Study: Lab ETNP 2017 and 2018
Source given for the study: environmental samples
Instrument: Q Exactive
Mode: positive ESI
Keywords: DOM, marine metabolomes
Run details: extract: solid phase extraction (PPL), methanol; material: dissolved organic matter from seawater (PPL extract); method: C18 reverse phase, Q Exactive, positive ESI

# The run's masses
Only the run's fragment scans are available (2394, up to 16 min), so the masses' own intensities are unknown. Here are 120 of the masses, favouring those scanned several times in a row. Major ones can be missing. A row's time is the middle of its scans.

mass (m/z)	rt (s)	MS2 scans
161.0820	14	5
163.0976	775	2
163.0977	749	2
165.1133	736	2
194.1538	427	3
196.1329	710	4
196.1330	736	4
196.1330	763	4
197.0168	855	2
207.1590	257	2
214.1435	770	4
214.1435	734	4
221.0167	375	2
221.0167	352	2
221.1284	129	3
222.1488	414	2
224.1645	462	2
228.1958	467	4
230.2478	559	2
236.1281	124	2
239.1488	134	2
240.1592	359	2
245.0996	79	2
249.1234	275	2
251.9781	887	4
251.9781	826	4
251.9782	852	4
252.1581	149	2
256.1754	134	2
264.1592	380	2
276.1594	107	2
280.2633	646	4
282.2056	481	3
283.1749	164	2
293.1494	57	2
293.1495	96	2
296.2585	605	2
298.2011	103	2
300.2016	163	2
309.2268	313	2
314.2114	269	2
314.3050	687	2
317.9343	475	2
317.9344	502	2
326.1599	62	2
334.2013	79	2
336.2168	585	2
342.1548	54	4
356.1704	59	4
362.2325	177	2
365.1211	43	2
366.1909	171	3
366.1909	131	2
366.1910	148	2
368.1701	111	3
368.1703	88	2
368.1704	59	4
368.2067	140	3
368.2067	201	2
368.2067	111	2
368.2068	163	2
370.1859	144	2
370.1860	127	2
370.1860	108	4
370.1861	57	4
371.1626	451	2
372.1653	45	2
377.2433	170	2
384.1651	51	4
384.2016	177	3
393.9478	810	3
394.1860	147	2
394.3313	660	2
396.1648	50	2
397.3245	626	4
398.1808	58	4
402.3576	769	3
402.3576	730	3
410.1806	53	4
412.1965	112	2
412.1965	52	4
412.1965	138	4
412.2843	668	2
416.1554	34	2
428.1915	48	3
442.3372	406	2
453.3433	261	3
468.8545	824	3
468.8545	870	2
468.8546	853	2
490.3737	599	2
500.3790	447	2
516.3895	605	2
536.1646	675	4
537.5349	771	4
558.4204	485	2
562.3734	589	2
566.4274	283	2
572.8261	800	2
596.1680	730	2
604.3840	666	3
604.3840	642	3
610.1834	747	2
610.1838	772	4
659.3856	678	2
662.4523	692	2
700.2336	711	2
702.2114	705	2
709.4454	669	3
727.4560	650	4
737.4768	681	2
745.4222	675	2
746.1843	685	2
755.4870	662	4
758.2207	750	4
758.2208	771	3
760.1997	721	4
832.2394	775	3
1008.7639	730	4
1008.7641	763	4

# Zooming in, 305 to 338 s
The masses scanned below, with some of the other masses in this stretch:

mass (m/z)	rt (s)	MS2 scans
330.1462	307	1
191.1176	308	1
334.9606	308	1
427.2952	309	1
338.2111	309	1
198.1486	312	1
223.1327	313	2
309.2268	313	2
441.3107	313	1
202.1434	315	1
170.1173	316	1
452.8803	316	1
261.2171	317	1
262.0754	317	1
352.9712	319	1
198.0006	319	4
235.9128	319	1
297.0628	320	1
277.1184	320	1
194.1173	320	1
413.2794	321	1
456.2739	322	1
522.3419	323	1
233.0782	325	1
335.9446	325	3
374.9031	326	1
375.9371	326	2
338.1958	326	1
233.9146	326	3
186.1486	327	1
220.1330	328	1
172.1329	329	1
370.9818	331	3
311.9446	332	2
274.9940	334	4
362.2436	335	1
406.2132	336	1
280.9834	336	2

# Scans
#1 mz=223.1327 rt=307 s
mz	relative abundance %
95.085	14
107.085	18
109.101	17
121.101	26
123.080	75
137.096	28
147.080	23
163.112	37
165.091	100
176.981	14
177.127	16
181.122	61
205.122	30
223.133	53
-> The ion is C13H19O3+. Estimated probability 1.00.
Peak formulas, by exact mass: m/z 95.085 C7H11+ | m/z 107.085 C8H11+ | m/z 109.101 C8H13+ | m/z 121.101 C9H13+ | m/z 123.080 C8H11O+ | m/z 137.096 C9H13O+ loss of C4H6O2 | m/z 147.080 C10H11O+ loss of C3H8O2 | m/z 163.112 C11H15O+ loss of C2H4O2 | m/z 165.091 C10H13O2+ loss of C3H6O | m/z 177.127 C12H17O+ loss of CH2O2 | m/z 181.122 C11H17O2+ loss of C2H2O | m/z 205.122 C13H17O2+ loss of H2O | m/z 223.133 precursor

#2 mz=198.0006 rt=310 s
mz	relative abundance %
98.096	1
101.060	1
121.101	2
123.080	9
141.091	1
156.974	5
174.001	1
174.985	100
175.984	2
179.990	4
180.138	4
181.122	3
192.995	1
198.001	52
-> Reads as metal adduct ion. Estimated probability 0.51.

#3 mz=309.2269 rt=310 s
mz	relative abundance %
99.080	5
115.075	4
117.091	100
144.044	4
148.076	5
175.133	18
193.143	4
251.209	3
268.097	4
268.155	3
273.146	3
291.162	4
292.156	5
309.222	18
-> Likely formula C15H32O6 ([M+H]+, ion C15H33O6+). Estimated probability 0.95. Class: Organooxygen compounds.
Peak formulas, by exact mass: m/z 99.080 C6H11O+ | m/z 115.075 C6H11O2+ | m/z 117.091 C6H13O2+ | m/z 175.133 C9H19O3+ | m/z 193.143 C9H21O4+
Candidates for C15H32O6 [M+H]+, with the chance of each: PPG (5), CC(O)COC(C)COC(C)COC(C)COC(C)CO (0.19) | OCCCOCCCOCCCOCCCOCCCO (0.10) | CC(O)COCC(C)OC(C)COCC(C)OC(C)CO (0.08) | CC(O)COC(C)COCC(C)OCC(C)OCC(C)O (0.05) | CC(O)COCC(C)OCC(C)OCC(C)OCC(C)O (in silico) (0.03) | other (0.55)

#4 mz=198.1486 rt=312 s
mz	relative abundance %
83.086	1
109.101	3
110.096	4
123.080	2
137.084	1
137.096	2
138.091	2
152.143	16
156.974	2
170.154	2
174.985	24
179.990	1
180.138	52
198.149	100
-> Best ion formula, uncertain: C11H20NO2+. Estimated probability 0.64.
Peak formulas, by exact mass: m/z 109.101 C8H13+ loss of C3H7NO2 | m/z 110.096 C7H12N+ loss of C4H8O2 | m/z 123.080 C8H11O+ loss of C3H9NO | m/z 138.091 C8H12NO+ loss of C3H8O | m/z 152.143 C10H18N+ loss of CH2O2 | m/z 180.138 C11H18NO+ loss of H2O | m/z 198.149 precursor

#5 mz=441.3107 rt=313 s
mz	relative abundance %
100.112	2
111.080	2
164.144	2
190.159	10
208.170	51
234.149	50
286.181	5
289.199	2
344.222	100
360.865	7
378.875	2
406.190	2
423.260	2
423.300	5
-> The ion is C27H41N2O3+. Estimated probability 0.98.
Peak formulas, by exact mass: m/z 190.159 C13H20N+ | m/z 208.170 C13H22NO+ | m/z 234.149 C14H20NO2+ | m/z 344.222 C21H30NO3+ loss of C6H11N | m/z 423.300 C27H39N2O2+ loss of H2O

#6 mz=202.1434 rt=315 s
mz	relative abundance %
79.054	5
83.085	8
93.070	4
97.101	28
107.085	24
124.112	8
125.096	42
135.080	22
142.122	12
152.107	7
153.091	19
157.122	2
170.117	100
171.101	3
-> The ion is C10H20NO3+. Estimated probability 1.00. Class: Fatty Acyls.
Peak formulas, by exact mass: m/z 79.054 C6H7+ | m/z 83.085 C6H11+ | m/z 97.101 C7H13+ | m/z 107.085 C8H11+ | m/z 124.112 C8H14N+ loss of C2H6O3 | m/z 125.096 C8H13O+ loss of C2H7NO2 | m/z 135.080 C9H11O+ | m/z 142.122 C8H16NO+ loss of C2H4O2 | m/z 152.107 C9H14NO+ | m/z 153.091 C9H13O2+ | m/z 170.117 C9H16NO2+ loss of CH4O

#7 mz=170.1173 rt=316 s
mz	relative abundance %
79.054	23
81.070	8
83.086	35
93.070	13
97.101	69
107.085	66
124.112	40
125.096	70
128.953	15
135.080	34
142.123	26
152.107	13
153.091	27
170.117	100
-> The ion is C9H16NO2+. May be an in-source fragment. Estimated probability 1.00.
Peak formulas, by exact mass: m/z 79.054 C6H7+ loss of C3H9NO2 | m/z 81.070 C6H9+ loss of C3H7NO2 | m/z 83.086 C6H11+ loss of C3H5NO2 | m/z 93.070 C7H9+ loss of C2H7NO2 | m/z 97.101 C7H13+ loss of C2H3NO2 | m/z 107.085 C8H11+ loss of CH5NO2 | m/z 124.112 C8H14N+ loss of CH2O2 | m/z 125.096 C8H13O+ loss of CH3NO | m/z 135.080 C9H11O+ loss of H2O + NH3 | m/z 142.123 C8H16NO+ loss of CO | m/z 152.107 C9H14NO+ loss of H2O | m/z 153.091 C9H13O2+ loss of NH3 | m/z 170.117 precursor

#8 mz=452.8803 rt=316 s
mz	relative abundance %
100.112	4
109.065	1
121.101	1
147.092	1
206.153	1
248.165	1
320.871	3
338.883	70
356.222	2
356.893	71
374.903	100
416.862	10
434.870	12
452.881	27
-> Reads as inorganic or metal-containing ion. Estimated probability 0.80.

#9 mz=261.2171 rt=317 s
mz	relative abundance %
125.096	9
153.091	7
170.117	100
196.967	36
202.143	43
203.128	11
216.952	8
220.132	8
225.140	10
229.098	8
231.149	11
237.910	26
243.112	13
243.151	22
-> Mass differences fit C3H9N to 202.143. Small ions: 125.096 C8H13O+.

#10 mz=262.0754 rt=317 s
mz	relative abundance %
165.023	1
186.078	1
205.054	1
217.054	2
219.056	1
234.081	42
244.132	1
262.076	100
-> Best ion formula, uncertain: C11H12N5OS+. Estimated probability 0.68.
Peak formulas, by exact mass: m/z 217.054 C10H9N4S+ loss of CH3NO | m/z 234.081 C10H12N5S+ loss of CO | m/z 262.076 precursor

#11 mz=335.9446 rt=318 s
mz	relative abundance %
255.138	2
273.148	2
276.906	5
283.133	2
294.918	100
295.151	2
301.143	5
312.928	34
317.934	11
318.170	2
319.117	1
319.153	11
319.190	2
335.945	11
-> Reads as inorganic or metal-containing ion. Estimated probability 0.80.

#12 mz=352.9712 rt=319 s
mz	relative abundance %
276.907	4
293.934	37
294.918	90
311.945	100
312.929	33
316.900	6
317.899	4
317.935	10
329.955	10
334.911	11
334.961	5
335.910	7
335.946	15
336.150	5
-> Reads as inorganic or metal-containing ion. Estimated probability 0.80.

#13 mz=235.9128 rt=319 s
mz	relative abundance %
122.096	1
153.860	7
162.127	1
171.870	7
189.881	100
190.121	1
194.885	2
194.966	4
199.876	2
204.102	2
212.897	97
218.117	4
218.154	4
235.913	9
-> Reads as inorganic or metal-containing ion. Estimated probability 0.80.

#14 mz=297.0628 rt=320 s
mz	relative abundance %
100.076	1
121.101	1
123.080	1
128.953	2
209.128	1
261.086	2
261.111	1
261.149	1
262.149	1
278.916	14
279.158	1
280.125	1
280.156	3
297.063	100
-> Reads as inorganic or metal-containing ion. This scan alone may not settle the call. Estimated probability 0.78.

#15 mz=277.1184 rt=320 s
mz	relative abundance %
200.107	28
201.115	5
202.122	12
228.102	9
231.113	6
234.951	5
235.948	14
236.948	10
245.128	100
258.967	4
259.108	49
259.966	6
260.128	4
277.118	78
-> Likely formula C14H16N2O4 ([M+H]+, ion C14H17N2O4+).

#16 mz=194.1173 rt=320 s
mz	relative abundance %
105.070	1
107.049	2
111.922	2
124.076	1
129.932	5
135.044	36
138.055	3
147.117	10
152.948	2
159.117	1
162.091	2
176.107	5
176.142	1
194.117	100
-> Likely formula C11H15NO2 ([M+H]+, ion C11H16NO2+). Estimated probability 0.83.
Peak formulas, by exact mass: m/z 107.049 C7H7O+ loss of C4H9NO | m/z 135.044 C8H7O2+ loss of C3H9N | m/z 138.055 C7H8NO2+ loss of C4H8 | m/z 162.091 C10H12NO+ loss of CH4O | m/z 176.107 C11H14NO+ loss of H2O | m/z 194.117 precursor
Candidates for C11H15NO2 [M+H]+, with the chance of each: 2-phenyl-2-(propylamino)acetic acid, CCCNC(C(=O)O)c1ccccc1 (0.13) | 2-phenyl-2-(trimethylazaniumyl)acetate, C[N+](C)(C)C(C(=O)[O-])c1ccccc1 (0.07) | other (0.80)

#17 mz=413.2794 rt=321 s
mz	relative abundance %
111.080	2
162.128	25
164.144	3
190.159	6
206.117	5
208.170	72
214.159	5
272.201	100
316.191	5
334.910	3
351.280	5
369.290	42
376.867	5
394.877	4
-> Likely formula C25H36N2O3 ([M+H]+, ion C25H37N2O3+). Estimated probability 0.78.
Peak formulas, by exact mass: m/z 162.128 C11H16N+ | m/z 190.159 C13H20N+ | m/z 206.117 C12H16NO2+ | m/z 208.170 C13H22NO+ | m/z 214.159 C15H20N+ | m/z 272.201 C18H26NO+ | m/z 316.191 C19H26NO3+ loss of C6H11N | m/z 351.280 C24H35N2+ loss of CH2O3 | m/z 369.290 C24H37N2O+ loss of CO2

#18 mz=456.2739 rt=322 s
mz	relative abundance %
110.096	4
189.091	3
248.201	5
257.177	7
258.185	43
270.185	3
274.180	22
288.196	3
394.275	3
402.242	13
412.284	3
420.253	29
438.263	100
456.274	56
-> The ion is C27H38NO5+. Estimated probability 0.99.
Peak formulas, by exact mass: m/z 110.096 C7H12N+ | m/z 248.201 C16H26NO+ | m/z 258.185 C17H24NO+ | m/z 274.180 C17H24NO2+ | m/z 402.242 C27H32NO2+ loss of 3 H2O | m/z 420.253 C27H34NO3+ loss of 2 H2O | m/z 438.263 C27H36NO4+ loss of H2O | m/z 456.274 precursor

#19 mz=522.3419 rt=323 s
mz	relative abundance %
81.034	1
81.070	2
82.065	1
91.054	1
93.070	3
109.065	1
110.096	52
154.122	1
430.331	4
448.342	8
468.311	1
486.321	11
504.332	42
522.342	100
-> The ion is C29H48NO7+. Estimated probability 1.00.
Peak formulas, by exact mass: m/z 93.070 C7H9+ | m/z 110.096 C7H12N+ | m/z 430.331 C27H44NO3+ loss of C2H4O4 | m/z 448.342 C27H46NO4+ loss of C2H2O3 | m/z 486.321 C29H44NO5+ loss of 2 H2O | m/z 504.332 C29H46NO6+ loss of H2O | m/z 522.342 precursor

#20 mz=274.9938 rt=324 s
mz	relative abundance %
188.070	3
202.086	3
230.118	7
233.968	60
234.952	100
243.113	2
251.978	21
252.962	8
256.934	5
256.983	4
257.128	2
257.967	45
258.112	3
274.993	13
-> Reads as inorganic or metal-containing ion. Estimated probability 0.80.

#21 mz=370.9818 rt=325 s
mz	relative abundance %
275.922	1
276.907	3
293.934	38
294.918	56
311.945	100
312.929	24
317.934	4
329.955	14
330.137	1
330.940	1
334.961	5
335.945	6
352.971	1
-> Reads as inorganic or metal-containing ion. Estimated probability 0.80.

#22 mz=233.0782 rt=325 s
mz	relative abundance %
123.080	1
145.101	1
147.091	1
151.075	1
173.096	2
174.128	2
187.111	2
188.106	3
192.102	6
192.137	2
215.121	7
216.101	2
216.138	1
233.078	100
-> Best ion formula, uncertain: C11H14NaO4+. The call may need more than this one scan.

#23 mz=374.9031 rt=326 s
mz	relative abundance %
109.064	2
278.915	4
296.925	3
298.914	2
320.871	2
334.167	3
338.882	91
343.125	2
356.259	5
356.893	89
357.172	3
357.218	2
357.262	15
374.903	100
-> Reads as inorganic or metal-containing ion. Estimated probability 0.80.

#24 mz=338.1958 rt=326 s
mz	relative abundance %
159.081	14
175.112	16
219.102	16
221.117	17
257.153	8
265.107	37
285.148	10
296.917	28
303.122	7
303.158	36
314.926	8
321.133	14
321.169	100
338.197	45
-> The ion is C18H28NO5+. Estimated probability 1.00.
Peak formulas, by exact mass: m/z 159.081 C11H11O+ | m/z 175.112 C12H15O+ | m/z 219.102 C13H15O3+ | m/z 221.117 C13H17O3+ | m/z 257.153 C17H21O2+ | m/z 265.107 C14H17O5+ loss of C4H11N | m/z 285.148 C18H21O3+ loss of 2 H2O + NH3 | m/z 303.158 C18H23O4+ loss of H2O + NH3 | m/z 321.169 C18H25O5+ loss of NH3 | m/z 338.197 precursor

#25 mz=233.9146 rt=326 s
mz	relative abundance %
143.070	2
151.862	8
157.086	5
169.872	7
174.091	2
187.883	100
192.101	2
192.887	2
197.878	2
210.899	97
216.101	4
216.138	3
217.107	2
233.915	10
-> Reads as inorganic or metal-containing ion. Estimated probability 0.80.

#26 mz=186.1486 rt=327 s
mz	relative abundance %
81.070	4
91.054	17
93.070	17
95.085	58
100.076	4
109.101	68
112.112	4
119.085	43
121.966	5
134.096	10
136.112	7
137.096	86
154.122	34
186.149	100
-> The ion is C10H20NO2+. Estimated probability 1.00.
Peak formulas, by exact mass: m/z 81.070 C6H9+ | m/z 91.054 C7H7+ | m/z 93.070 C7H9+ | m/z 95.085 C7H11+ loss of C3H9NO2 | m/z 100.076 C5H10NO+ loss of C5H10O | m/z 109.101 C8H13+ loss of C2H7NO2 | m/z 112.112 C7H14N+ loss of C3H6O2 | m/z 119.085 C9H11+ | m/z 134.096 C9H12N+ | m/z 136.112 C9H14N+ | m/z 137.096 C9H13O+ | m/z 154.122 C9H16NO+ loss of CH4O | m/z 186.149 precursor

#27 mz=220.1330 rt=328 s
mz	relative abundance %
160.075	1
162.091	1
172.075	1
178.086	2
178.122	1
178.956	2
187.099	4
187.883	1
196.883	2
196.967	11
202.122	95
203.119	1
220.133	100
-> Likely formula C13H17NO2 ([M+H]+, ion C13H18NO2+). Estimated probability 0.91.
Peak formulas, by exact mass: m/z 202.122 C13H16NO+ loss of H2O | m/z 220.133 precursor

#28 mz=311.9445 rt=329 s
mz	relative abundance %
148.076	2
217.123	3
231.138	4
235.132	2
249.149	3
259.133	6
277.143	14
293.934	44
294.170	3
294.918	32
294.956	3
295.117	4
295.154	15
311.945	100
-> Mass differences fit NH3 to 294.918, H2O to 293.934.

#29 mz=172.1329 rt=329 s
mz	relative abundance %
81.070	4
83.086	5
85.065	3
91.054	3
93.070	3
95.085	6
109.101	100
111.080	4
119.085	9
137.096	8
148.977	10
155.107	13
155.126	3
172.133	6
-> Likely formula C9H14O2 ([M+NH4]+, ion C9H18NO2+). Estimated probability 0.83.
Peak formulas, by exact mass: m/z 81.070 C6H9+ loss of C3H9NO2 | m/z 83.086 C6H11+ loss of C3H7NO2 | m/z 95.085 C7H11+ loss of C2H7NO2 | m/z 109.101 C8H13+ loss of CH5NO2 | m/z 111.080 C7H11O+ loss of C2H7NO | m/z 119.085 C9H11+ loss of 2 H2O + NH3 | m/z 137.096 C9H13O+ loss of H2O + NH3 | m/z 155.107 C9H15O2+ loss of NH3 | m/z 172.133 precursor

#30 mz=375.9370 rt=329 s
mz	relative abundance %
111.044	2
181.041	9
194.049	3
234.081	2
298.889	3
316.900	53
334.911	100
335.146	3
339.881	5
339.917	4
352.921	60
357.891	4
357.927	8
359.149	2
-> Reads as inorganic or metal-containing ion. Estimated probability 0.80.

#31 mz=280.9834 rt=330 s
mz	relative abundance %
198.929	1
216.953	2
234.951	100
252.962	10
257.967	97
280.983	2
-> Reads as inorganic or metal-containing ion. Estimated probability 0.80.

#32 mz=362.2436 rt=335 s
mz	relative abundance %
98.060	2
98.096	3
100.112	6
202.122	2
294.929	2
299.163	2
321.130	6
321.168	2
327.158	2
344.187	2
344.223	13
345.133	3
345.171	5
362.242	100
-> Small ions: 100.112 C6H14N+, 98.096 C6H12N+, 98.060 C5H8NO+.

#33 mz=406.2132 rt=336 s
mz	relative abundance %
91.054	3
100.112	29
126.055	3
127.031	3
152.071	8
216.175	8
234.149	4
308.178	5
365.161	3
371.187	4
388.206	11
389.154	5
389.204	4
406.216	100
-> Likely formula C23H32ClNO3 ([M+H]+, ion C23H33ClNO3+). This scan alone may not settle the call. Estimated probability 0.83.
Peak formulas, by exact mass: m/z 91.054 C7H7+ | m/z 100.112 C6H14N+ | m/z 126.055 C6H8NO2+ | m/z 127.031 C7H8Cl+ | m/z 152.071 C8H10NO2+ | m/z 216.175 C15H22N+ | m/z 234.149 C14H20NO2+ | m/z 308.178 C18H27ClNO+ loss of C5H6O2 | m/z 406.216 precursor
Candidates for C23H32ClNO3 [M+H]+, with the chance of each: halichlorine, CC1C=CC(O)C=C(Cl)CCOC(=O)C2=CCC3CCCC4(CCCC14)N3C2 (0.15) | other (0.85)

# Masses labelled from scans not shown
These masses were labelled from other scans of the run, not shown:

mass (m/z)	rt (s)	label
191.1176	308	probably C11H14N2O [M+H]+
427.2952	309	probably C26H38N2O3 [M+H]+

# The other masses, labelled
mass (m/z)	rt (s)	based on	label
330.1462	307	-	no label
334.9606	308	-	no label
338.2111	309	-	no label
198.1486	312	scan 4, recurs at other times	tentatively C11H20NO2+ (perhaps background, or a peak's tail)
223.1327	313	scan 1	C13H19O3+
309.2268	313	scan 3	probably C15H32O6 [M+H]+
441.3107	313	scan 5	C27H41N2O3+
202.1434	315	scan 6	C10H20NO3+
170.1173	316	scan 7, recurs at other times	C9H16NO2+ (perhaps background, or a peak's tail)
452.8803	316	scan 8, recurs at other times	probably an inorganic or metal-containing ion (perhaps background, or a peak's tail)
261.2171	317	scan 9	no label
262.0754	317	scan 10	tentatively C11H12N5OS+
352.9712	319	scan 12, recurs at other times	probably an inorganic or metal-containing ion (perhaps background, or a peak's tail)
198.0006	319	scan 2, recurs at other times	probably a metal adduct ion (perhaps background, or a peak's tail)
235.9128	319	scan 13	probably an inorganic or metal-containing ion
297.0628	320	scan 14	probably an inorganic or metal-containing ion
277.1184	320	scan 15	probably C14H16N2O4 [M+H]+
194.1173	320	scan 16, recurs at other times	probably C11H15NO2 [M+H]+ (perhaps background, or a peak's tail)
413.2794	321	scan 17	probably C25H36N2O3 [M+H]+
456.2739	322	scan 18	C27H38NO5+
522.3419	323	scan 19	C29H48NO7+
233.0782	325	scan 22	tentatively C11H14NaO4+
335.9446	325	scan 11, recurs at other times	probably an inorganic or metal-containing ion (perhaps background, or a peak's tail)
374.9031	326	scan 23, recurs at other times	probably an inorganic or metal-containing ion (perhaps background, or a peak's tail)
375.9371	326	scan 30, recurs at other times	probably an inorganic or metal-containing ion (perhaps background, or a peak's tail)
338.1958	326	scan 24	C18H28NO5+
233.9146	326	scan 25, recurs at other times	probably an inorganic or metal-containing ion (perhaps background, or a peak's tail)
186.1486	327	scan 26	C10H20NO2+
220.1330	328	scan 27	probably C13H17NO2 [M+H]+
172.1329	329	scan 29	probably C9H14O2 [M+NH4]+
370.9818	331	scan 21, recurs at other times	probably an inorganic or metal-containing ion (perhaps background, or a peak's tail)
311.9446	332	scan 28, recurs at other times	no label (perhaps background, or a peak's tail)
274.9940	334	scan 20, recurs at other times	probably an inorganic or metal-containing ion (perhaps background, or a peak's tail)
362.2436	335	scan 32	no label
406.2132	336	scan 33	probably C23H32ClNO3 [M+H]+
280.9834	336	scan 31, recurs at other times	probably an inorganic or metal-containing ion (perhaps background, or a peak's tail)